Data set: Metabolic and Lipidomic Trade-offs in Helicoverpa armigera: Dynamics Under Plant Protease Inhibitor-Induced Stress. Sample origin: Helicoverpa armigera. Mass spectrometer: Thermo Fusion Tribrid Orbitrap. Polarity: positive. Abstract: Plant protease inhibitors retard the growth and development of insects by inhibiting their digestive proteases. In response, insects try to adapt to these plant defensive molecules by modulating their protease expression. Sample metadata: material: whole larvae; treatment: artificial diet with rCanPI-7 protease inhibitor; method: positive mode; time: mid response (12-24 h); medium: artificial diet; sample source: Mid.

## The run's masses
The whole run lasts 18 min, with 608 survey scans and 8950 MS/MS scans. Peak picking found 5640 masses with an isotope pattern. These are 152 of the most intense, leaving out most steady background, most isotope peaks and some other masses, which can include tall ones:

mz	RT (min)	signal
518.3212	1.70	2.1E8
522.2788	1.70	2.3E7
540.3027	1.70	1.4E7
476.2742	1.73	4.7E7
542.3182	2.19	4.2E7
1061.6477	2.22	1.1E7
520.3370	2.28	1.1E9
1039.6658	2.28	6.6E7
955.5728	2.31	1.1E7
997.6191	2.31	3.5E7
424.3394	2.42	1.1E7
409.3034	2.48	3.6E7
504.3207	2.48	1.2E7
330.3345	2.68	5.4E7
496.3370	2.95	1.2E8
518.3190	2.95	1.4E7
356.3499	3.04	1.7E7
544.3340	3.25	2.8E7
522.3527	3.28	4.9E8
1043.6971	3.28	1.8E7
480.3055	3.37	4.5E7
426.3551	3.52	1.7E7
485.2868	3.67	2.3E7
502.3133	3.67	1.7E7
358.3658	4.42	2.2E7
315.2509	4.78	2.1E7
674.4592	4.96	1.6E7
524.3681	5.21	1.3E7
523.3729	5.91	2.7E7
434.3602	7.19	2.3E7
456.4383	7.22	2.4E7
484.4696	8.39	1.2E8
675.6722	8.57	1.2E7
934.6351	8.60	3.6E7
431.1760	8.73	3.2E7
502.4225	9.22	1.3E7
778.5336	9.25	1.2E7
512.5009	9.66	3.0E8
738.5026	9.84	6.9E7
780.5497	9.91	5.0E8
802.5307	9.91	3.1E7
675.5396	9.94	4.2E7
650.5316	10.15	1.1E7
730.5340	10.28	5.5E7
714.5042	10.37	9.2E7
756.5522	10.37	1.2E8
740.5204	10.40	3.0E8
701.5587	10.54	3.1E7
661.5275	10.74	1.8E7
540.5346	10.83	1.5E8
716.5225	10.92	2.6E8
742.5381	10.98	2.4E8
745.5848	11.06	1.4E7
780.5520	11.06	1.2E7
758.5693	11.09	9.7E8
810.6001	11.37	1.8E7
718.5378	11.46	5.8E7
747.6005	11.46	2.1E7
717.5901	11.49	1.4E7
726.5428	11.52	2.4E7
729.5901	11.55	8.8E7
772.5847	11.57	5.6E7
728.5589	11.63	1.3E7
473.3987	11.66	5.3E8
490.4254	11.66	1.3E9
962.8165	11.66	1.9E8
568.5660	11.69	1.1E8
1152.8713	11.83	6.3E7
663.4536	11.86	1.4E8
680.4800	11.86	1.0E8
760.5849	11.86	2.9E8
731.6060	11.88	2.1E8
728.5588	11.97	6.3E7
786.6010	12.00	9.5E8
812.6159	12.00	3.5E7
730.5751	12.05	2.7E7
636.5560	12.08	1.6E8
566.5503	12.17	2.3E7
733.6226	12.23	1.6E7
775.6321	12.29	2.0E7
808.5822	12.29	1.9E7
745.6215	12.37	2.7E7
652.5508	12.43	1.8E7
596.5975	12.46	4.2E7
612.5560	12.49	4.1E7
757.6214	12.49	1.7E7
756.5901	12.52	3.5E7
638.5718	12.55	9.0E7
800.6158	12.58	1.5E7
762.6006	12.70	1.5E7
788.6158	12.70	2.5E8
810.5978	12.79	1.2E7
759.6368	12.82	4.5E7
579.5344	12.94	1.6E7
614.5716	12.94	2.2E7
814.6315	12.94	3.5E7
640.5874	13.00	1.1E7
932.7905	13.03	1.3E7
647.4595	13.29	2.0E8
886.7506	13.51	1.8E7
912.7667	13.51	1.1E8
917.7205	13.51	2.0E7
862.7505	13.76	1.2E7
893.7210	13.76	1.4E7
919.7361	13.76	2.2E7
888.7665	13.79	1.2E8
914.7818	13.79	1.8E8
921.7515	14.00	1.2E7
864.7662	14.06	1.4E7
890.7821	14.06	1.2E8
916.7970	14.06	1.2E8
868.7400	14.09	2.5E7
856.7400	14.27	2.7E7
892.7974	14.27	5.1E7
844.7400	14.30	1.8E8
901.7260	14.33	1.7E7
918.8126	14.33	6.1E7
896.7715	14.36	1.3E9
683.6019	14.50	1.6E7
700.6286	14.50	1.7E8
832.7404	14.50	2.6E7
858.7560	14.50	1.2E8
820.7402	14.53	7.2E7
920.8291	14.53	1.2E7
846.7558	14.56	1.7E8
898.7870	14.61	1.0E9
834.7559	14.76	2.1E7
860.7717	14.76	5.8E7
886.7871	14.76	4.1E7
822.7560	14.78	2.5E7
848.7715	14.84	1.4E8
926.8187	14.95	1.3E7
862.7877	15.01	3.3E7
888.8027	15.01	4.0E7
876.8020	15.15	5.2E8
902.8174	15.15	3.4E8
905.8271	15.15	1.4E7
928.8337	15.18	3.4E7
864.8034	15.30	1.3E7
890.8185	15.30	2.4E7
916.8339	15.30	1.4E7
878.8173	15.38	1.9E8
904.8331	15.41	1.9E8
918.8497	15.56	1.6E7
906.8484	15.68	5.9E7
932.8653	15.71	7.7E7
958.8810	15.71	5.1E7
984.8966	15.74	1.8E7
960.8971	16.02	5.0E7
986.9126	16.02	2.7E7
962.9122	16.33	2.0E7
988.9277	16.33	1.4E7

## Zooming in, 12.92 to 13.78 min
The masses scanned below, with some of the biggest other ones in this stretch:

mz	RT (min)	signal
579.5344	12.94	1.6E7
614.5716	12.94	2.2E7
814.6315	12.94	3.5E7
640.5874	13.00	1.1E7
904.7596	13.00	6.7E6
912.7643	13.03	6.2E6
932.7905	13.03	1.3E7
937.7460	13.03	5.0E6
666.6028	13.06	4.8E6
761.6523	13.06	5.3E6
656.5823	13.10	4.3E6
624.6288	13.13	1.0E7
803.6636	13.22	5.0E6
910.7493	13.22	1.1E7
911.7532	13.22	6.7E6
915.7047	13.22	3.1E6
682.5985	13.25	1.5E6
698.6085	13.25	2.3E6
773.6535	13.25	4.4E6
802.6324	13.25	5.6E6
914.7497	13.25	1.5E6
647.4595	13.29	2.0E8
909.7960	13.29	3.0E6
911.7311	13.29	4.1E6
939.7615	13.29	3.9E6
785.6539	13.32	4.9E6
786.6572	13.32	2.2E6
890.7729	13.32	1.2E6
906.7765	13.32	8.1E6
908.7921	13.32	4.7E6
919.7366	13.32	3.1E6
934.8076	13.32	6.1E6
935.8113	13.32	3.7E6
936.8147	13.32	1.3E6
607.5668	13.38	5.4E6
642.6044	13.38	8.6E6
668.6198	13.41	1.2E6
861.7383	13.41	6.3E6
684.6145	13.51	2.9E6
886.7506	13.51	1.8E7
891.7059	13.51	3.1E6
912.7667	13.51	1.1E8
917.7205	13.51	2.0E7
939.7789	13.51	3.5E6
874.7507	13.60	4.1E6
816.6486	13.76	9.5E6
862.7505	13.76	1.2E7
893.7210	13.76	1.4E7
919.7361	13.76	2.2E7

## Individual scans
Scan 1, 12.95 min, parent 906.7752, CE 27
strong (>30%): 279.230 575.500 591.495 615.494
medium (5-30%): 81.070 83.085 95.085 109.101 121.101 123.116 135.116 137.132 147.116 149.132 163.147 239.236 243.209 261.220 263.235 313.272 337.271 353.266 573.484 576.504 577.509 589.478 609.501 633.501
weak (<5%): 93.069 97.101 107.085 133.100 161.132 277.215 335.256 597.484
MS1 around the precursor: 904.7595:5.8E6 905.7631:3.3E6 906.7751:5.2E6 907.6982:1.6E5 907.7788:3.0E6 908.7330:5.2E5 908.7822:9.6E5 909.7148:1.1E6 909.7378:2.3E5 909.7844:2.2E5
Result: Ion formula probably C55H104NO8+.
Assigned peaks:
- m/z 633.501 C39H69O6+
- m/z 609.501 C37H69O6+
- m/z 591.495 C37H67O5+
- m/z 589.478 C37H65O5+
- m/z 577.509 C37H69O4+
- m/z 575.500 C37H67O4+
- m/z 573.484 C37H65O4+
- m/z 353.266 C21H37O4+
- m/z 337.271 C21H37O3+
- m/z 335.256 C21H35O3+
- m/z 313.272 C19H37O3+
- m/z 279.230 C18H31O2+
- m/z 277.215 C18H29O2+
- m/z 263.235 C18H31O+
- m/z 261.220 C18H29O+
- m/z 243.209 C18H27+
- m/z 239.236 C16H31O+
- m/z 163.147 C12H19+
- m/z 161.132 C12H17+
- m/z 149.132 C11H17+
- m/z 147.116 C11H15+
- m/z 137.132 C10H17+
- m/z 135.116 C10H15+
- m/z 133.100 C10H13+
- m/z 123.116 C9H15+
- m/z 121.101 C9H13+
- m/z 109.101 C8H13+
- m/z 107.085 C8H11+
- m/z 97.101 C7H13+
- m/z 95.085 C7H11+
- m/z 93.069 C7H9+
- m/z 83.085 C6H11+
- m/z 81.070 C6H9+

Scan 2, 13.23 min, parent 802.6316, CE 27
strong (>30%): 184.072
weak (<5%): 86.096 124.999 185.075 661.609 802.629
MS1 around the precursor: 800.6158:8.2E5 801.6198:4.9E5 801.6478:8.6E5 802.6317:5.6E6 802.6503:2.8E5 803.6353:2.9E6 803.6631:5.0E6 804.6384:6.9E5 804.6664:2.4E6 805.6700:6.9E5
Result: [M+H]+ of PC 37:1, C45H88NO8P. Estimated probability 1.00.
Assigned peaks:
- m/z 802.629 C45H89NO8P+ precursor
- m/z 184.072 C5H15NO4P+

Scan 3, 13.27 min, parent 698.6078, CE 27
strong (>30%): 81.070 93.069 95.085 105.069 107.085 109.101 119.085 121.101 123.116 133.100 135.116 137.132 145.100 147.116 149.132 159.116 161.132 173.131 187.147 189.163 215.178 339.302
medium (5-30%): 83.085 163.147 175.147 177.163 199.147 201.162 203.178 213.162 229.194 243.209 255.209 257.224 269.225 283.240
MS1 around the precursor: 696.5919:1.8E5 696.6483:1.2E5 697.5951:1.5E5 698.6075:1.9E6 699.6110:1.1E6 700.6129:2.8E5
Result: Ion C45H80NO4+, likely [M+NH4]+ of C45H76O4; structure open. Estimated probability 0.89.
Assigned peaks:
- m/z 339.302 C25H39+
- m/z 283.240 C21H31+
- m/z 269.225 C20H29+
- m/z 257.224 C19H29+
- m/z 255.209 C19H27+
- m/z 243.209 C18H27+
- m/z 229.194 C17H25+
- m/z 215.178 C16H23+
- m/z 213.162 C16H21+
- m/z 203.178 C15H23+
- m/z 201.162 C15H21+
- m/z 199.147 C15H19+
- m/z 189.163 C14H21+
- m/z 187.147 C14H19+
- m/z 177.163 C13H21+
- m/z 175.147 C13H19+
- m/z 173.131 C13H17+
- m/z 163.147 C12H19+
- m/z 161.132 C12H17+
- m/z 159.116 C12H15+
- m/z 149.132 C11H17+
- m/z 147.116 C11H15+
- m/z 145.100 C11H13+
- m/z 137.132 C10H17+
- m/z 135.116 C10H15+
- m/z 133.100 C10H13+
- m/z 123.116 C9H15+
- m/z 121.101 C9H13+
- m/z 119.085 C9H11+
- m/z 109.101 C8H13+
- m/z 107.085 C8H11+
- m/z 105.069 C8H9+
- m/z 95.085 C7H11+
- m/z 93.069 C7H9+
- m/z 83.085 C6H11+
- m/z 81.070 C6H9+

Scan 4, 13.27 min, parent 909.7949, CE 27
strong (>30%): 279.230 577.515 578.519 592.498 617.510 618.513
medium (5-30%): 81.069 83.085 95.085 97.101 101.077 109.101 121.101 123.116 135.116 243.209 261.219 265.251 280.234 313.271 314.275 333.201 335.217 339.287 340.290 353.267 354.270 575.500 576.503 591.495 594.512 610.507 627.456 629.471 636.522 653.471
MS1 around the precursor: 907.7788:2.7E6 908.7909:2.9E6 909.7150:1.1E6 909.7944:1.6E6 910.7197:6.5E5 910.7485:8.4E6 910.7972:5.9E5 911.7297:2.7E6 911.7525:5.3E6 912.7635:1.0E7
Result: Ion formula probably C55H106NO8+.

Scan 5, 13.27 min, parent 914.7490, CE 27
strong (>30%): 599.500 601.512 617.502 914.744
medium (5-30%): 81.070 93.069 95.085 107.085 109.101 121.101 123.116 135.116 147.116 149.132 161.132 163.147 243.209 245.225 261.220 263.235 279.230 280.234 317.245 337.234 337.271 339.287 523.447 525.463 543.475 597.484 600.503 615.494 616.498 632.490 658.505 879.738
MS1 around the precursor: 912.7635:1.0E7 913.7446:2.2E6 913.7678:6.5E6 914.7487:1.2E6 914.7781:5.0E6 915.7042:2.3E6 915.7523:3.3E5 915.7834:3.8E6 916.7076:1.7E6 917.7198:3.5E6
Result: Ion formula probably C55H102NaO8+. The spectrum may be mixed.

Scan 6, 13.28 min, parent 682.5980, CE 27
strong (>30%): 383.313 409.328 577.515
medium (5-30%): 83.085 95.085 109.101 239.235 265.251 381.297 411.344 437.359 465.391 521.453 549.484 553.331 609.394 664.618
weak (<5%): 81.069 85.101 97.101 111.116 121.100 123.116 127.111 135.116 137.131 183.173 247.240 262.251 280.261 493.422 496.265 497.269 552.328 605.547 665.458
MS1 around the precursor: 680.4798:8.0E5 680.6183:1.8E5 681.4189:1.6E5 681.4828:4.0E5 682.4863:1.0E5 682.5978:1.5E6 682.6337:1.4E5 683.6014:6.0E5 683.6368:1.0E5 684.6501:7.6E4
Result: Ion C41H80NO6+, likely [M+NH4]+ of C41H76O6; structure open. Estimated probability 0.96. Likely class: Glycerolipids.
Assigned peaks:
- m/z 605.547 C39H73O4+
- m/z 577.515 C37H69O4+
- m/z 549.484 C35H65O4+
- m/z 521.453 C33H61O4+
- m/z 465.391 C29H53O4+
- m/z 437.359 C27H49O4+
- m/z 411.344 C25H47O4+
- m/z 409.328 C25H45O4+
- m/z 383.313 C23H43O4+
- m/z 381.297 C23H41O4+
- m/z 265.251 C18H33O+
- m/z 239.235 C16H31O+
- m/z 123.116 C9H15+
- m/z 109.101 C8H13+
- m/z 97.101 C7H13+
- m/z 95.085 C7H11+
- m/z 83.085 C6H11+
- m/z 81.069 C6H9+

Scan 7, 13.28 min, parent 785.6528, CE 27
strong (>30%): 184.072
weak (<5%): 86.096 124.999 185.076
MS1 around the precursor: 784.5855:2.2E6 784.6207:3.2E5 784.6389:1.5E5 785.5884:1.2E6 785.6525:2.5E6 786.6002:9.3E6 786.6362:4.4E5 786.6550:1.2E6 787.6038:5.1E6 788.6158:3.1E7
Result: Likely the lipid SM 40:2;O2 (C45H89N2O6P, [M+H]+). Estimated probability 0.89.
Assigned peaks:
- m/z 184.072 C5H15NO4P+

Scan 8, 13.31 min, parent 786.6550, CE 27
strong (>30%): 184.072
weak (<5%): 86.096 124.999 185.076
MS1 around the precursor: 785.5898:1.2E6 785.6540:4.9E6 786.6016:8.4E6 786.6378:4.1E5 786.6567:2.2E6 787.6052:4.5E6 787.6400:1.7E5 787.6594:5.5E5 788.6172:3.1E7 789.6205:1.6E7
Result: Likely the lipid SM 40:2;O2 (C45H89N2O6P, [M+H]+). The selected precursor is its M+1 isotope peak. Estimated probability 0.83. The spectrum may be mixed.

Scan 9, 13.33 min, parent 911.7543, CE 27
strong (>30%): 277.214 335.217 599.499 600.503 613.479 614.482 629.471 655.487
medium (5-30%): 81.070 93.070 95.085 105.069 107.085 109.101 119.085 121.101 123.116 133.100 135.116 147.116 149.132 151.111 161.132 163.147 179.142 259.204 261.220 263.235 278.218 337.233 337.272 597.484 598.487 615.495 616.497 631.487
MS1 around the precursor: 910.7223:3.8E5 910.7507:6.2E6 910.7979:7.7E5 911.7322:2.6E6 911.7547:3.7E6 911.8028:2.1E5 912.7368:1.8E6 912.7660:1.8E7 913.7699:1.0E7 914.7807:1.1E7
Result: Ion formula probably C57H100NO7+.

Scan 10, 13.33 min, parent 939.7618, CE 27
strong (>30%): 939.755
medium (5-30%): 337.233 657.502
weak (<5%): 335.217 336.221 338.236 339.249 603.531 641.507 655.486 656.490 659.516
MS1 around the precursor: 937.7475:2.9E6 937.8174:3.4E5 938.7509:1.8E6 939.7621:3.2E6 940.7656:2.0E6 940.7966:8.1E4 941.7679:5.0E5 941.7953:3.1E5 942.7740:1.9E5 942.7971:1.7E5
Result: Ion formula probably C57H104NaO8+.
Assigned peaks:
- m/z 939.755 C57H104NaO8+ precursor
- m/z 655.486 C39H68NaO6+

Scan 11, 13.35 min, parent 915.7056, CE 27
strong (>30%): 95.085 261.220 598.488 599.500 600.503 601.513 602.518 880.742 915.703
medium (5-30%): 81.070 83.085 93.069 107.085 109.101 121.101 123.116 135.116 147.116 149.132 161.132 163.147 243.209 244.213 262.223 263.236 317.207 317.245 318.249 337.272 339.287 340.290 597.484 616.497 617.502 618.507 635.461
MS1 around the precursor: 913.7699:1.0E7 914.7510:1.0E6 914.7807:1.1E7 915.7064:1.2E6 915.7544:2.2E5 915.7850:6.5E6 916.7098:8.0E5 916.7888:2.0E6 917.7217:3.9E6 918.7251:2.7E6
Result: Ion formula probably C57H96NaO7+. The spectrum may be mixed.
Assigned peaks:
- m/z 915.703 C57H96NaO7+ precursor
- m/z 617.502 C37H70NaO5+
- m/z 163.147 C12H19+
- m/z 161.132 C12H17+
- m/z 149.132 C11H17+
- m/z 147.116 C11H15+
- m/z 135.116 C10H15+
- m/z 123.116 C9H15+
- m/z 121.101 C9H13+
- m/z 109.101 C8H13+
- m/z 107.085 C8H11+
- m/z 95.085 C7H11+
- m/z 93.069 C7H9+
- m/z 83.085 C6H11+
- m/z 81.070 C6H9+

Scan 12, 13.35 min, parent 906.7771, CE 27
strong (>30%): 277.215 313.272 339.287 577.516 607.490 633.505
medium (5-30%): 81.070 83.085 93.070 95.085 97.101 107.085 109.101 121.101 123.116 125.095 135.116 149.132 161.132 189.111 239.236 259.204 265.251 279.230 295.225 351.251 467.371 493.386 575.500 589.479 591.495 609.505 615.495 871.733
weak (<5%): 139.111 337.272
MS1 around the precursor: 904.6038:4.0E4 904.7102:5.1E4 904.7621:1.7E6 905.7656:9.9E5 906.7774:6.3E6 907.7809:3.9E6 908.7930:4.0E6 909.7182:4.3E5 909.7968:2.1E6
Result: Ion formula probably C55H104NO8+.
Assigned peaks:
- m/z 871.733 C55H99O7+
- m/z 633.505 C39H69O6+
- m/z 609.505 C37H69O6+
- m/z 607.490 C37H67O6+
- m/z 591.495 C37H67O5+
- m/z 589.479 C37H65O5+
- m/z 577.516 C37H69O4+
- m/z 575.500 C37H67O4+
- m/z 467.371 C28H51O5+
- m/z 351.251 C21H35O4+
- m/z 339.287 C21H39O3+
- m/z 337.272 C21H37O3+
- m/z 313.272 C19H37O3+
- m/z 295.225 C18H31O3+
- m/z 279.230 C18H31O2+
- m/z 277.215 C18H29O2+
- m/z 265.251 C18H33O+
- m/z 259.204 C18H27O+
- m/z 239.236 C16H31O+
- m/z 189.111 C9H17O4+
- m/z 161.132 C12H17+
- m/z 149.132 C11H17+
- m/z 139.111 C9H15O+
- m/z 135.116 C10H15+
- m/z 125.095 C8H13O+
- m/z 123.116 C9H15+
- m/z 121.101 C9H13+
- m/z 109.101 C8H13+
- m/z 107.085 C8H11+
- m/z 97.101 C7H13+
- m/z 95.085 C7H11+
- m/z 93.070 C7H9+
- m/z 83.085 C6H11+
- m/z 81.070 C6H9+

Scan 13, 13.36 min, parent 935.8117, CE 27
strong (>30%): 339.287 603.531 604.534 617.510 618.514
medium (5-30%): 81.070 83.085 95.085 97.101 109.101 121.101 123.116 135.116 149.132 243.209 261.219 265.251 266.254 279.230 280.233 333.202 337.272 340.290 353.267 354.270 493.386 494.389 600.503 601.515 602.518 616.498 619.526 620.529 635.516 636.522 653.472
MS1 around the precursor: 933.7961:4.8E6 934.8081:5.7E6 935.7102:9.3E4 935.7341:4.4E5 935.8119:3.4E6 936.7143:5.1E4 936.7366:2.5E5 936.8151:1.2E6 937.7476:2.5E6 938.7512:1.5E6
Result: Ion formula probably C57H108NO8+. The selected precursor is its M+1 isotope peak. Estimated probability 0.86.

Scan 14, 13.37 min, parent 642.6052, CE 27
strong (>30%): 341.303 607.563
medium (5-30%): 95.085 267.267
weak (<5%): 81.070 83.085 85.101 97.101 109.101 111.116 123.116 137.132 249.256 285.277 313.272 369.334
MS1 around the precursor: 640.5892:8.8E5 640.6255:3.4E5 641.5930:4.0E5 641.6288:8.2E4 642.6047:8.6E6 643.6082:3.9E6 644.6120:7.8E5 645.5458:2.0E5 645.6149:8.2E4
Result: Ion formula probably C39H80NO5+.
Assigned peaks:
- m/z 607.563 C39H75O4+
- m/z 341.303 C21H41O3+
- m/z 267.267 C18H35O+
- m/z 97.101 C7H13+
- m/z 95.085 C7H11+

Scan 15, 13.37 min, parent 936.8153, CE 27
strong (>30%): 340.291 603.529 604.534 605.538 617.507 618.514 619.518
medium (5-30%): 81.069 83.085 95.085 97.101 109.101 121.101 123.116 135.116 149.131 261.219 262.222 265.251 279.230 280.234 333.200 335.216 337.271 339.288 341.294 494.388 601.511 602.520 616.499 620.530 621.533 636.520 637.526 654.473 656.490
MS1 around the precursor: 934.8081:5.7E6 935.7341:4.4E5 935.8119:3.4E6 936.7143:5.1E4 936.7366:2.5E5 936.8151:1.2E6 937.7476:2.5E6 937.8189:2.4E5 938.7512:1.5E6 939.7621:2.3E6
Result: Ion formula probably C57H108NO8+. The selected precursor is its M+2 isotope peak. Estimated probability 0.64.

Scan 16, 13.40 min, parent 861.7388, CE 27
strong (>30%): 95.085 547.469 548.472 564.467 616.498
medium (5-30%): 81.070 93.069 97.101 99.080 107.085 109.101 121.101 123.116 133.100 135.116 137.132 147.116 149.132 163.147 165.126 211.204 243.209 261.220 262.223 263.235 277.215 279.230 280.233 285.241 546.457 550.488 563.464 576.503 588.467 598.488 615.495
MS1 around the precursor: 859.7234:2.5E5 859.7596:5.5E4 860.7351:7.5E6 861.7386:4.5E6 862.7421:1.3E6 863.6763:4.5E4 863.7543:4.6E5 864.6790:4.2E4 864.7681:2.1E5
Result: Ion formula probably C57H97O5+. This ion alone may not settle the call. Estimated probability 0.54.
Assigned peaks:
- m/z 615.495 C39H67O5+
- m/z 563.464 C35H63O5+
- m/z 547.469 C35H63O4+
- m/z 285.241 C17H33O3+
- m/z 279.230 C18H31O2+
- m/z 277.215 C18H29O2+
- m/z 263.235 C18H31O+
- m/z 261.220 C18H29O+
- m/z 243.209 C18H27+
- m/z 211.204 C14H27O+
- m/z 165.126 C11H17O+
- m/z 163.147 C12H19+
- m/z 149.132 C11H17+
- m/z 147.116 C11H15+
- m/z 137.132 C10H17+
- m/z 135.116 C10H15+
- m/z 133.100 C10H13+
- m/z 123.116 C9H15+
- m/z 121.101 C9H13+
- m/z 109.101 C8H13+
- m/z 107.085 C8H11+
- m/z 99.080 C6H11O+
- m/z 97.101 C7H13+
- m/z 95.085 C7H11+
- m/z 93.069 C7H9+
- m/z 81.070 C6H9+

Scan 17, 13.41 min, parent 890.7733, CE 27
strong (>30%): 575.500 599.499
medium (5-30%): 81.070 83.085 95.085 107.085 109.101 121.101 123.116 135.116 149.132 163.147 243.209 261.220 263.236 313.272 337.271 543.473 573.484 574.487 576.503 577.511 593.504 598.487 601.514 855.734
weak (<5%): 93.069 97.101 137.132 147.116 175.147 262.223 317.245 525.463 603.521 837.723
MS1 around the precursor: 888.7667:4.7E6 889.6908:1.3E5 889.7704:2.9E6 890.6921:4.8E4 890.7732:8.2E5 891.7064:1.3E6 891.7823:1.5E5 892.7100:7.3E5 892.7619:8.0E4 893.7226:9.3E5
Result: Ion formula probably C55H102NO7+.

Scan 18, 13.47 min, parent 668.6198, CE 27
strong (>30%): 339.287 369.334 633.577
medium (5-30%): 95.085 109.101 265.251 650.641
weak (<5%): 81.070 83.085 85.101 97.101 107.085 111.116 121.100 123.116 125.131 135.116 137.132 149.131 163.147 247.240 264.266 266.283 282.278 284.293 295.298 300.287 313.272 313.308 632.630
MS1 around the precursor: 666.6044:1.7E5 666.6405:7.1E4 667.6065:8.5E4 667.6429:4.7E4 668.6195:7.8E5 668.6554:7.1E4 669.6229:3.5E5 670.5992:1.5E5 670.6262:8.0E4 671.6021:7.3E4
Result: Ion C41H82NO5+, likely [M+NH4]+ of C41H78O5; structure open. Estimated probability 0.96. Likely class: Glycerolipids.
Assigned peaks:
- m/z 633.577 C41H77O4+
- m/z 369.334 C23H45O3+
- m/z 339.287 C21H39O3+
- m/z 265.251 C18H33O+
- m/z 109.101 C8H13+
- m/z 97.101 C7H13+
- m/z 95.085 C7H11+
- m/z 83.085 C6H11+
- m/z 81.070 C6H9+

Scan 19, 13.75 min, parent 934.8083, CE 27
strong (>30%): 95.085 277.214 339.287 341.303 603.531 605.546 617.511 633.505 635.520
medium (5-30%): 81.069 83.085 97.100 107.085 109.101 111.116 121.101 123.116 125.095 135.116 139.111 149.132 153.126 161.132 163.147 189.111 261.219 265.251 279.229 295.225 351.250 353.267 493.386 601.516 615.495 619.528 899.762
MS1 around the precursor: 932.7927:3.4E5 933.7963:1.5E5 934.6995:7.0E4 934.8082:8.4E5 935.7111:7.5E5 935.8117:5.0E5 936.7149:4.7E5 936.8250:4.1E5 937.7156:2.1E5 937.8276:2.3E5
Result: Ion formula probably C57H108NO8+.
Assigned peaks:
- m/z 899.762 C57H103O7+
- m/z 635.520 C39H71O6+
- m/z 633.505 C39H69O6+
- m/z 619.528 C39H71O5+
- m/z 617.511 C39H69O5+
- m/z 605.546 C39H73O4+
- m/z 603.531 C39H71O4+
- m/z 601.516 C39H69O4+
- m/z 353.267 C21H37O4+
- m/z 351.250 C21H35O4+
- m/z 341.303 C21H41O3+
- m/z 339.287 C21H39O3+
- m/z 295.225 C18H31O3+
- m/z 279.229 C18H31O2+
- m/z 277.214 C18H29O2+
- m/z 265.251 C18H33O+
- m/z 261.219 C18H29O+
- m/z 189.111 C9H17O4+
- m/z 163.147 C12H19+
- m/z 161.132 C12H17+
- m/z 153.126 C10H17O+
- m/z 149.132 C11H17+
- m/z 139.111 C9H15O+
- m/z 135.116 C10H15+
- m/z 125.095 C8H13O+
- m/z 123.116 C9H15+
- m/z 121.101 C9H13+
- m/z 111.116 C8H15+
- m/z 109.101 C8H13+
- m/z 107.085 C8H11+
- m/z 97.100 C7H13+
- m/z 95.085 C7H11+
- m/z 83.085 C6H11+
- m/z 81.069 C6H9+

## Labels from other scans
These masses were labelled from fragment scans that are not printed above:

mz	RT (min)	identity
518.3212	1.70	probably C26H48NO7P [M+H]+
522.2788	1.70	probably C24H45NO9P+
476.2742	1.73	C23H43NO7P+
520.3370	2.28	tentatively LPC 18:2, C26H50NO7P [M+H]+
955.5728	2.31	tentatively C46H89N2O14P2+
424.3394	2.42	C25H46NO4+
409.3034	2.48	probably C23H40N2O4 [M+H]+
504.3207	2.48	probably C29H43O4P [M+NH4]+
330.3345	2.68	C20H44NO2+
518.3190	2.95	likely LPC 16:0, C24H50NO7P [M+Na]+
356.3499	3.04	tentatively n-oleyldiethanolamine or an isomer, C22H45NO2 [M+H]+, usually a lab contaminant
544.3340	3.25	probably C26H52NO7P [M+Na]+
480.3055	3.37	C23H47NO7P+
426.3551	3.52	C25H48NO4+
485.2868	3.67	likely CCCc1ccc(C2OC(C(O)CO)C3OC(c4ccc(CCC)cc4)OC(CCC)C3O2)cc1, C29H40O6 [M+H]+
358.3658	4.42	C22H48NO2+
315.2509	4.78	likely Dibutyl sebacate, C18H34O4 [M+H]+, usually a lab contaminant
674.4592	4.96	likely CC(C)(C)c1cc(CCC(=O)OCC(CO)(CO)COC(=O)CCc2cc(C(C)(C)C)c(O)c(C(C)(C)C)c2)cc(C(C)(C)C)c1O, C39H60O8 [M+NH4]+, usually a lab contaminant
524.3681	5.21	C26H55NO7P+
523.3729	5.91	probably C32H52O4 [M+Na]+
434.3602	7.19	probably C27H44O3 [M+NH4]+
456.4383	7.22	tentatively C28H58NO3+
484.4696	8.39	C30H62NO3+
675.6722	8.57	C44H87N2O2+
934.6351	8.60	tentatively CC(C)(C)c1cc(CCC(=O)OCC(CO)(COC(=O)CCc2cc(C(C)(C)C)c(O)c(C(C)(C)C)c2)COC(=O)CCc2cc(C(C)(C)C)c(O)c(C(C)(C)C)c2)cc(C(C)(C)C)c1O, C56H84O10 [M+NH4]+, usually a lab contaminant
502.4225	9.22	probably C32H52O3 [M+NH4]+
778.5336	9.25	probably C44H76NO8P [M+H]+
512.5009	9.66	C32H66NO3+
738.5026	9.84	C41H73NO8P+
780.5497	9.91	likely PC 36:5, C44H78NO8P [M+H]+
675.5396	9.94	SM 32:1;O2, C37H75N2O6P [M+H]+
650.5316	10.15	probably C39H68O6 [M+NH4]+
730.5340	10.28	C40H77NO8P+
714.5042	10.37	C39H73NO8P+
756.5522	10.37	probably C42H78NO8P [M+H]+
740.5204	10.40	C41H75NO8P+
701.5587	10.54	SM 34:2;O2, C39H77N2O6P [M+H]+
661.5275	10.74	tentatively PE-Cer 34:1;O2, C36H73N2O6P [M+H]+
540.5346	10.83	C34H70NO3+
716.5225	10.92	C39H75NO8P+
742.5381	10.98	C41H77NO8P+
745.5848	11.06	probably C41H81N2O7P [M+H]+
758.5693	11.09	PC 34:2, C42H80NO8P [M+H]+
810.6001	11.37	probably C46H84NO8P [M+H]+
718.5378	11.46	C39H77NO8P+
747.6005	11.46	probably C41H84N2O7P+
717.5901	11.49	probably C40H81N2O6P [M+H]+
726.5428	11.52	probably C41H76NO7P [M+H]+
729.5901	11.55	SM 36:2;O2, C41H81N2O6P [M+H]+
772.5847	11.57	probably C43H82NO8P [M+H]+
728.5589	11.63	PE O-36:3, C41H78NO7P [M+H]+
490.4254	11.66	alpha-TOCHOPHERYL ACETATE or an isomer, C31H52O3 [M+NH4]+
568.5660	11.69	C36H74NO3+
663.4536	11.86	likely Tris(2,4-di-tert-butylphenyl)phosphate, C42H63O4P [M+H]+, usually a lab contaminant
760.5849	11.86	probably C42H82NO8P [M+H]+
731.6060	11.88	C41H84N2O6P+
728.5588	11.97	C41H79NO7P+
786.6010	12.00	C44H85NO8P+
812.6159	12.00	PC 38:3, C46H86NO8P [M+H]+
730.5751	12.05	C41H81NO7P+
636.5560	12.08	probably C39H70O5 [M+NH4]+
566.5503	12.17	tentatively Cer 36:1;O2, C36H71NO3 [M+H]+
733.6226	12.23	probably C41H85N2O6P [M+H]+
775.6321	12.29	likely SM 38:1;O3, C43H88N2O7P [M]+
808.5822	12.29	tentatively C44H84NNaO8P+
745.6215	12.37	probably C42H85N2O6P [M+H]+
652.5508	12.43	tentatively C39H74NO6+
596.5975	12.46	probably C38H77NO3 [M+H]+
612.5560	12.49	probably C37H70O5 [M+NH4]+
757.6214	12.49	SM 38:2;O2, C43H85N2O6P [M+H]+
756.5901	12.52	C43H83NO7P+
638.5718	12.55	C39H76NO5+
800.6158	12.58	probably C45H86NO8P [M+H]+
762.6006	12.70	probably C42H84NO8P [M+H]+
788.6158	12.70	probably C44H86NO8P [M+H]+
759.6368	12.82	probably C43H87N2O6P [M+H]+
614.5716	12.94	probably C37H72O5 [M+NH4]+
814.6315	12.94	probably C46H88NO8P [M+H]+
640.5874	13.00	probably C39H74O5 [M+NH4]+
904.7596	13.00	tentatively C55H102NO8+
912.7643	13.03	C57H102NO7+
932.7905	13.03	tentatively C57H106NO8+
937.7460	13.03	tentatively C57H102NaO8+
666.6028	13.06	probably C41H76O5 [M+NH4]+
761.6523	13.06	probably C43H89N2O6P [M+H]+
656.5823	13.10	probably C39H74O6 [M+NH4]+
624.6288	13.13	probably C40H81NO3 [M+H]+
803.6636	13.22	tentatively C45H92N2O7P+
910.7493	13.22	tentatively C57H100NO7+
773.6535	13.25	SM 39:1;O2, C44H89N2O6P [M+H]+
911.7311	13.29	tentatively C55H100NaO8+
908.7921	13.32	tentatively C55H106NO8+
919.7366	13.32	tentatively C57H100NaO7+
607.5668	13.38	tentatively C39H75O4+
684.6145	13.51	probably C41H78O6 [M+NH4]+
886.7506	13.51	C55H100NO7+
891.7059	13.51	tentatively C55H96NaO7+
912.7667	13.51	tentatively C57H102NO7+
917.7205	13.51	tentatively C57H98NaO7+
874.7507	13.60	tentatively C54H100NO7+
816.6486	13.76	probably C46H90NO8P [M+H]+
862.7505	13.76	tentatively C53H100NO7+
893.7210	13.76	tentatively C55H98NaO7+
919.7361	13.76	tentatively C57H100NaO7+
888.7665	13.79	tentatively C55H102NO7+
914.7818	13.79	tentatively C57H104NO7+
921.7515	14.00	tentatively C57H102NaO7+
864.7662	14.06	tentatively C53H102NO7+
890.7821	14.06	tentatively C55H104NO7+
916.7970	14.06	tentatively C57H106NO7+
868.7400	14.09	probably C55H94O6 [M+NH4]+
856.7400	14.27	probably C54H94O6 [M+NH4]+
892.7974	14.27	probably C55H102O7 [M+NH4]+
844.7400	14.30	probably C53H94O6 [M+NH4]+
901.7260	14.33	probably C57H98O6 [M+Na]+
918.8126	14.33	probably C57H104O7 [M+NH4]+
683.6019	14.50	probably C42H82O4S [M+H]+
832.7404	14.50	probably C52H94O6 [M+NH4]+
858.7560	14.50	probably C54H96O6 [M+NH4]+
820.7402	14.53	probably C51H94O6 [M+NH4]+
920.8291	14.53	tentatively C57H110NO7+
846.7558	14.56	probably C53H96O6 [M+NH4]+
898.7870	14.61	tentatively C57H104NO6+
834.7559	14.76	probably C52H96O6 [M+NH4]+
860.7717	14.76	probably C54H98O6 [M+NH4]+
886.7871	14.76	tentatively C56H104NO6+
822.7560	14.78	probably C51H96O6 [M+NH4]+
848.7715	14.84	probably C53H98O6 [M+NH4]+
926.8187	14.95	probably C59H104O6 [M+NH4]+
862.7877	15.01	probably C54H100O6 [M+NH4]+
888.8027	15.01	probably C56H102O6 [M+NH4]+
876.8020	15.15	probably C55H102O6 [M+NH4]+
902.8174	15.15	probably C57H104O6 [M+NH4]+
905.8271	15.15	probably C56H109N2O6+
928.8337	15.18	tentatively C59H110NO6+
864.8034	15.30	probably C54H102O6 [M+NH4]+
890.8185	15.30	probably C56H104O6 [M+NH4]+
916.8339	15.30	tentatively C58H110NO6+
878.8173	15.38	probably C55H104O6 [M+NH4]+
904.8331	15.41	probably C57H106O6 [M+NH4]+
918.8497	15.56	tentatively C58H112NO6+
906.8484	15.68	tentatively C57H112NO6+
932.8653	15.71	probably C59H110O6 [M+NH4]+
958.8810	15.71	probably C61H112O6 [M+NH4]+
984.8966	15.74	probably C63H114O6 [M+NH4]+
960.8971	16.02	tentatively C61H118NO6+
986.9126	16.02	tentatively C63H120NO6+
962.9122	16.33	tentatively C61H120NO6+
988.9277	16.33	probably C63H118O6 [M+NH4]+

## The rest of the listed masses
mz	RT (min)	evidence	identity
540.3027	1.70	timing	probably [M+Na]+ of the molecule that gives 518.3212 (C26H48NO7P)
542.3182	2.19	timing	probably [M+Na]+ of the molecule that gives 520.3370 (tentatively LPC 18:2)
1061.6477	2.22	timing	probably [2M+Na]+ of the molecule that gives 520.3370 (tentatively LPC 18:2)
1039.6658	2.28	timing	probably [2M+H]+ of the molecule that gives 520.3370 (tentatively LPC 18:2)
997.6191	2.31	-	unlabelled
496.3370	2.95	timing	probably [M+H]+ of the molecule that gives 518.3190 (likely LPC 16:0)
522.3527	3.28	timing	probably [M+H]+ of the molecule that gives 544.3340 (C26H52NO7P)
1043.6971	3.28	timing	probably [2M+H]+ of the molecule that gives 544.3340 (C26H52NO7P)
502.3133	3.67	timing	probably [M+NH4]+ of the molecule that gives 485.2868 (C29H40O6)
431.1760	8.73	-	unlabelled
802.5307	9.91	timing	probably [M+Na]+ of the molecule that gives 780.5497 (likely PC 36:5)
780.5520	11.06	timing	probably [M+Na]+ of the molecule that gives 758.5693 (PC 34:2)
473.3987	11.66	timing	probably [M+H]+ of the molecule that gives 490.4254 (alpha-TOCHOPHERYL ACETATE or an isomer)
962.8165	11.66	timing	probably [2M+NH4]+ of the molecule that gives 490.4254 (alpha-TOCHOPHERYL ACETATE or an isomer)
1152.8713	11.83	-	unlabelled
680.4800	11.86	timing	probably [M+NH4]+ of the molecule that gives 663.4536 (likely Tris(2,4-di-tert-butylphenyl)phosphate), usually a lab contaminant
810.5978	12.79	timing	probably [M+Na]+ of the molecule that gives 788.6158 (C44H86NO8P)
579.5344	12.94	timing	probably [M+H-H2O]+ of the molecule that gives 614.5716 (C37H72O5)
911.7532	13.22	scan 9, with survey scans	probably an isotope peak of 910.7493
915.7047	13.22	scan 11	tentatively C57H96NaO7+ (the spectrum may be mixed)
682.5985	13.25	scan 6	probably C41H76O6 [M+NH4]+
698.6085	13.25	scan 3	probably C45H76O4 [M+NH4]+
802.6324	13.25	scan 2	PC 37:1, C45H88NO8P [M+H]+
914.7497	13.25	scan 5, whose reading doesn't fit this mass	unlabelled
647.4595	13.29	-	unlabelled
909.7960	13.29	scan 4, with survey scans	probably an isotope peak of 908.7921
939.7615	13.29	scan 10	tentatively C57H104NaO8+
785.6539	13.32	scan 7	likely SM 40:2;O2, C45H89N2O6P [M+H]+
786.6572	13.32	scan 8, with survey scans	probably an isotope peak of 785.6539
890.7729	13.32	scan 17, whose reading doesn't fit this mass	unlabelled
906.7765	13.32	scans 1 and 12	tentatively C55H104NO8+
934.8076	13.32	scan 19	tentatively C57H108NO8+
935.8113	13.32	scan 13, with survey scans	probably an isotope peak of 934.8076
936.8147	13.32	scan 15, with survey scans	probably an isotope peak of 934.8076
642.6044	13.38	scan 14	tentatively C39H80NO5+
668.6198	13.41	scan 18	probably C41H78O5 [M+NH4]+
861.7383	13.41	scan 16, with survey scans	probably an isotope peak of 860.7348, and not the ion that its scan alone suggests
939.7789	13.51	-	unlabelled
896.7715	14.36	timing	probably [M+NH4]+ of the molecule that gives 901.7260 (C57H98O6)
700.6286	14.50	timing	probably [M+NH4]+ of the molecule that gives 683.6019 (C42H82O4S)

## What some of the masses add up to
- At 1.70 min, 2 masses probably come from one molecule, C26H48NO7P: 518.3212 [M+H]+ and 540.3027 [M+Na]+.
- At 2.28 min, 4 masses probably come from one molecule, tentatively LPC 18:2 (C26H50NO7P): 520.3370 [M+H]+, 542.3182 [M+Na]+, 1039.6658 [2M+H]+ and 1061.6477 [2M+Na]+.
- At 2.95 min, 2 masses probably come from one molecule, likely LPC 16:0 (C24H50NO7P): 518.3190 [M+Na]+ and 496.3370 [M+H]+.
- At 3.25 min, 3 masses probably come from one molecule, C26H52NO7P: 544.3340 [M+Na]+, 522.3527 [M+H]+ and 1043.6971 [2M+H]+.
- At 3.67 min, 2 masses probably come from one molecule, likely CCCc1ccc(C2OC(C(O)CO)C3OC(c4ccc(CCC)cc4)OC(CCC)C3O2)cc1 (C29H40O6): 485.2868 [M+H]+ and 502.3133 [M+NH4]+.
- At 9.91 min, 2 masses probably come from one molecule, likely PC 36:5 (C44H78NO8P): 780.5497 [M+H]+ and 802.5307 [M+Na]+.
- At 11.09 min, 2 masses probably come from one molecule, PC 34:2 (C42H80NO8P): 758.5693 [M+H]+ and 780.5520 [M+Na]+.
- At 11.66 min, 3 masses probably come from one molecule, alpha-TOCHOPHERYL ACETATE or an isomer (C31H52O3): 490.4254 [M+NH4]+, 473.3987 [M+H]+ and 962.8165 [2M+NH4]+.
- At 11.86 min, 2 masses probably come from one molecule, likely Tris(2,4-di-tert-butylphenyl)phosphate (C42H63O4P), usually a lab contaminant: 663.4536 [M+H]+ and 680.4800 [M+NH4]+.
- At 12.70 min, 2 masses probably come from one molecule, C44H86NO8P: 788.6158 [M+H]+ and 810.5978 [M+Na]+.
- At 12.94 min, 2 masses probably come from one molecule, C37H72O5: 614.5716 [M+NH4]+ and 579.5344 [M+H-H2O]+.
- At 14.33 min, 2 masses probably come from one molecule, C57H98O6: 901.7260 [M+Na]+ and 896.7715 [M+NH4]+.
- At 14.50 min, 2 masses probably come from one molecule, C42H82O4S: 683.6019 [M+H]+ and 700.6286 [M+NH4]+.